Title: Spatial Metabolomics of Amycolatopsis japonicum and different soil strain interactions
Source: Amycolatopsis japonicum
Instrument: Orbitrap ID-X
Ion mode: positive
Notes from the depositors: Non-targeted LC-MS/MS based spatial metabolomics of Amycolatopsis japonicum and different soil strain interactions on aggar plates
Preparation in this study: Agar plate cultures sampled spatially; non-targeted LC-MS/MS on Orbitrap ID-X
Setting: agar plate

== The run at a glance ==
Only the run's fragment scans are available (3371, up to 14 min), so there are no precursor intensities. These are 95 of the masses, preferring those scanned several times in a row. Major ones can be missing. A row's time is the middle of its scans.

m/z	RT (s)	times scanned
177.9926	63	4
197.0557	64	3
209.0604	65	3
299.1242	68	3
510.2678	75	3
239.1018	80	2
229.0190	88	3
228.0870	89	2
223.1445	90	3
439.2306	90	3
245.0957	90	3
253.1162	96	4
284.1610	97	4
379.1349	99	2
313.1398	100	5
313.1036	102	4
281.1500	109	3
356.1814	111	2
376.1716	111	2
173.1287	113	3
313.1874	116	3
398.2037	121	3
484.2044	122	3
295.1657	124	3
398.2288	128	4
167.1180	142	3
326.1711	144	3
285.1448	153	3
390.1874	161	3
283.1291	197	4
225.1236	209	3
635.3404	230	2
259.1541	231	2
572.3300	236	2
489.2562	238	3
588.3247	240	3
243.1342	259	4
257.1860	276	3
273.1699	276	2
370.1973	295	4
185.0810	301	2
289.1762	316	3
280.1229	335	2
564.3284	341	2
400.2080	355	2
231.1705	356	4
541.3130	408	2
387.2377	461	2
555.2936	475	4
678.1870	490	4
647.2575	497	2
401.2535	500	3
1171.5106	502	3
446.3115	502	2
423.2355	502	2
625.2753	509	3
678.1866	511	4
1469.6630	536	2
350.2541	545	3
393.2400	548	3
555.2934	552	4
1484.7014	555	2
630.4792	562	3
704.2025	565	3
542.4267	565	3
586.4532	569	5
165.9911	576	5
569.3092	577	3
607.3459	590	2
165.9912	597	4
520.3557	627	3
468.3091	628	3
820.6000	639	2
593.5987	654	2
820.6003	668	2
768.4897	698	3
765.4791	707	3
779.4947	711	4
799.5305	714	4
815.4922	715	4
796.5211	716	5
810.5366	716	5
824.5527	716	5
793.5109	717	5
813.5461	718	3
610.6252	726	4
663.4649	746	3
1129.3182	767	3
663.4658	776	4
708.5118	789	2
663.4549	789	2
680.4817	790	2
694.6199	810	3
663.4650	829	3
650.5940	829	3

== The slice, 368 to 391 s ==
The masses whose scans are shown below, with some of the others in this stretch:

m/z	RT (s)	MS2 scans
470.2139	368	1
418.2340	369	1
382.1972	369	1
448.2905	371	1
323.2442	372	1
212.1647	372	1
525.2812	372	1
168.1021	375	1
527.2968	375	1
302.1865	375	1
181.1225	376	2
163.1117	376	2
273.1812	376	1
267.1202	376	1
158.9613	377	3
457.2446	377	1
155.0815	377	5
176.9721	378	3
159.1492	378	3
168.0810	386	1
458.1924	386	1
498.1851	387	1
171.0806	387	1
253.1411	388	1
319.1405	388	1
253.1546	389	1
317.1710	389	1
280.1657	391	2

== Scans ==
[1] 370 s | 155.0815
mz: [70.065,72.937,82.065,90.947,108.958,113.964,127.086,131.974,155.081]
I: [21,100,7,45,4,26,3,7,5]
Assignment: Ion formula probably C7H11N2O2+. Much of the strong signal is not assigned to this ion.

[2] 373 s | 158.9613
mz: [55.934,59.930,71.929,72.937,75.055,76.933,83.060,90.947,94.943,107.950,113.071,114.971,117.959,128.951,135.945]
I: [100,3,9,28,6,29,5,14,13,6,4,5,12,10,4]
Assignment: Likely salt cluster ion. Estimated probability 0.80.

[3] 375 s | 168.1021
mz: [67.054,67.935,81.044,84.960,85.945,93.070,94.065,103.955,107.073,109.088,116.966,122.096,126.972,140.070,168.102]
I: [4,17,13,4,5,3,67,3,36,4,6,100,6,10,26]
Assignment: Assigned product ions: 140.070 C7H10NO2+, 122.096 C8H12N+, 94.065 C6H8N+. C9H14NO2+; most likely C9H13NO2 as [M+H]+. No structure assigned. Estimated probability 0.90.

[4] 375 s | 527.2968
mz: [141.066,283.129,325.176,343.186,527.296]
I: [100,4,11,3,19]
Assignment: Candidate ion formulas, none certain: C26H43N2O9+, score 0.70. Under C26H43N2O9+: peaks explained: 325.176 C16H25N2O5+, 141.066 C6H9N2O2+.

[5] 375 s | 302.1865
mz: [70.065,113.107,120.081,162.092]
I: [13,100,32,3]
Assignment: Fragment formulas: 120.081 C8H10N+, 113.107 C6H13N2+. C17H24N3O2+; most likely C17H23N3O2 as [M+H]+. No structure assigned. Estimated probability 0.71. Likely class: Carboxylic acids and derivatives.

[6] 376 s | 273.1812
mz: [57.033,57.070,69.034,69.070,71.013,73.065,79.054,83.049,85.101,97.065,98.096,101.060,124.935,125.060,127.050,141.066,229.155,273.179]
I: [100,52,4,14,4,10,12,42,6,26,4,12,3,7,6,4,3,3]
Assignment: Peaks explained: 97.065 C6H9O+, 83.049 C5H7O+, 57.070 C4H9+, 57.033 C3H5O+. Ion C13H25N2O4+; neutral C13H24N2O4, RDBE 3; structure open.

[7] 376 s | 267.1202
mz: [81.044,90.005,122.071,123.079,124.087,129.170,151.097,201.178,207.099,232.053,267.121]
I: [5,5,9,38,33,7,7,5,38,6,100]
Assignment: Losses from the precursor: C2H4O2 to 207.099. Fragments with one fitting formula: 124.087 C6H10N3+, 122.071 C6H8N3+, 81.044 C4H5N2+. Candidate ion formulas, none certain: C10H15N6O3+, score 0.43.

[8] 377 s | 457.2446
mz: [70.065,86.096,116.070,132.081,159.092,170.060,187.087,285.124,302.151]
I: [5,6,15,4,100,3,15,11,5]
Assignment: Fragments: 159.092 C10H11N2+, 116.070 C5H10NO2+. C24H33N4O5+; most likely C24H32N4O5 as [M+H]+. No structure assigned. Estimated probability 0.98. Likely class: Carboxylic acids and derivatives.

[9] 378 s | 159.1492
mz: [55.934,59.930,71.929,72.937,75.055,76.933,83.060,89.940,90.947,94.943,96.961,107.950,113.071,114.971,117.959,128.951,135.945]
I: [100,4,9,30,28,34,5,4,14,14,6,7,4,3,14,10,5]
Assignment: Fragments: 83.060 C4H7N2+, 75.055 C2H7N2O+. C8H19N2O+; most likely C8H18N2O as [M+H]+. No structure assigned. Much of the strong signal is not assigned to this ion.

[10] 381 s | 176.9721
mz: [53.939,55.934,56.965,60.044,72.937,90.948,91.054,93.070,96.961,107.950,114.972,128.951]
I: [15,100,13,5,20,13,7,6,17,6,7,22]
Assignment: Likely inorganic or metal-containing ion. Estimated probability 0.80.

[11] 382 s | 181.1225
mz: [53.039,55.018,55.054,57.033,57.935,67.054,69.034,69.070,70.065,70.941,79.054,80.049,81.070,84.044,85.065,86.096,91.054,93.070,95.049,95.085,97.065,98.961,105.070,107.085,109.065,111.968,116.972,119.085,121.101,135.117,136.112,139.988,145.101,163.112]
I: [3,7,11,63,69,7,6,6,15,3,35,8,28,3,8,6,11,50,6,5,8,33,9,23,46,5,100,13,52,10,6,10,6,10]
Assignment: Losses from the precursor: H2O to 163.112, CH2O2 to 135.117, C2H4O2 to 121.101. Fragments with one fitting formula: 121.101 C9H13+, 109.065 C7H9O+, 93.070 C7H9+, 79.054 C6H7+, 57.033 C3H5O+.

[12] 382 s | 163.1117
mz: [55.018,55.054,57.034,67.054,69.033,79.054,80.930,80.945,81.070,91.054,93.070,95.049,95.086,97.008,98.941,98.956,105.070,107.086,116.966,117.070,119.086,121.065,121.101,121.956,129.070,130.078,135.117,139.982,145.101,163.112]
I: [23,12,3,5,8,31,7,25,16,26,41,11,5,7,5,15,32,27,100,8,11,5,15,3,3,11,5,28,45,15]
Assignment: Losses from the precursor: H2O to 145.101, C2H2O to 121.101, C5H8 to 95.049. Composition C11H15O+; not identified further. Estimated probability 0.99.

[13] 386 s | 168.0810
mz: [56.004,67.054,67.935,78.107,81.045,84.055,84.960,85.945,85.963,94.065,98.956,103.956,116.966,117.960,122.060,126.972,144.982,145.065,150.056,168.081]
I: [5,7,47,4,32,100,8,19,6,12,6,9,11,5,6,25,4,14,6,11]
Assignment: Not annotated.

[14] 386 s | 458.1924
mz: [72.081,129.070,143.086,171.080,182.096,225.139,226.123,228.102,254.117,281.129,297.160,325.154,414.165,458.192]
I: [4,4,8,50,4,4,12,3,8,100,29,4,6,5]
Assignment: Fragments with one fitting formula: 143.086 C11H11+. Candidate ion formulas, none certain: C23H28N3O7+, score 0.72. If right, neutral C23H27N3O7, [M+H]+.

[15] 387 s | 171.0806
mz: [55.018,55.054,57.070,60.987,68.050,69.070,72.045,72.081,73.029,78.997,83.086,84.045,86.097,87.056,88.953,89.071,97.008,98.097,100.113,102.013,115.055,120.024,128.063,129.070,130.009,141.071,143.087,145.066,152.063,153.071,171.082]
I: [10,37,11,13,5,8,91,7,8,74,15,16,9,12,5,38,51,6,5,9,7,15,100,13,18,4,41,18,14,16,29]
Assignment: Losses from the precursor: CO to 143.087, C2H2O to 129.070. Ion formula probably C12H11O+.

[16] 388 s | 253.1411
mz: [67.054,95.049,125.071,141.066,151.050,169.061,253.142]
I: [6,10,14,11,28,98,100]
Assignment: Ion formula probably C12H22NaO4+. This ion alone may not settle the call.

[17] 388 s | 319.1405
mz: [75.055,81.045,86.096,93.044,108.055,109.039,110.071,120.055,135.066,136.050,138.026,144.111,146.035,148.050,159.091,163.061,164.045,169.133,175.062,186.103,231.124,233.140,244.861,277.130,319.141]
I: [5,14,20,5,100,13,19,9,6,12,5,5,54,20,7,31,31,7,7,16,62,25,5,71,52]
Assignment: Losses from the precursor: C2H2O to 277.130, C3H2O3 to 233.140. C15H19N4O4+; most likely C15H18N4O4 as [M+H]+. No structure assigned. Estimated probability 0.85.

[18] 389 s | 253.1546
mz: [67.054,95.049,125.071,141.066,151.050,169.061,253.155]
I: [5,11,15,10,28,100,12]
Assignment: C13H21N2O3+; most likely C13H20N2O3 as [M+H]+. No structure assigned. Estimated probability 0.88.

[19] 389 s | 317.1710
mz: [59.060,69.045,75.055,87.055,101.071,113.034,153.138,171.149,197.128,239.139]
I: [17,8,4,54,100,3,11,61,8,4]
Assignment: Ion formula probably C14H25N2O6+. Estimated probability 0.83.

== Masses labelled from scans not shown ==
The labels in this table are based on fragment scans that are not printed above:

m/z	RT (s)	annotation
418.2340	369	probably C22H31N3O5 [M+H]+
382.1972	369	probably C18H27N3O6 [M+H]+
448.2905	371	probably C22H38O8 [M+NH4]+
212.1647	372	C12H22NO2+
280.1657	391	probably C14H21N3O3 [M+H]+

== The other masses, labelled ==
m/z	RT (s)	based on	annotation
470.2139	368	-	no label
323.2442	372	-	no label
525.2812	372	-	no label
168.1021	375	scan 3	probably C9H13NO2 [M+H]+
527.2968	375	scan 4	no label
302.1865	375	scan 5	probably C17H23N3O2 [M+H]+
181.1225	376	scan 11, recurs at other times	no label (perhaps background, or a peak's tail)
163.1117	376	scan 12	C11H15O+
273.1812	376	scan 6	C13H25N2O4+
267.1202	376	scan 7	no label
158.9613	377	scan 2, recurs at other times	probably a salt cluster ion (perhaps background, or a peak's tail)
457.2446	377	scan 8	probably C24H32N4O5 [M+H]+
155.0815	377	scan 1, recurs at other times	tentatively C7H11N2O2+ (the spectrum may be mixed) (perhaps background, or a peak's tail)
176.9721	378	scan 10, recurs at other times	probably an inorganic or metal-containing ion (perhaps background, or a peak's tail)
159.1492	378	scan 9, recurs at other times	probably C8H18N2O [M+H]+ (the spectrum may be mixed) (perhaps background, or a peak's tail)
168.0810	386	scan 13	no label
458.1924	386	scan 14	no label
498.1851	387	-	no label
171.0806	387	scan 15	tentatively C12H11O+
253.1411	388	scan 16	tentatively C12H22NaO4+
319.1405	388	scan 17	probably C15H18N4O4 [M+H]+
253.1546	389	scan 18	probably C13H20N2O3 [M+H]+
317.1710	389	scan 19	tentatively C14H25N2O6+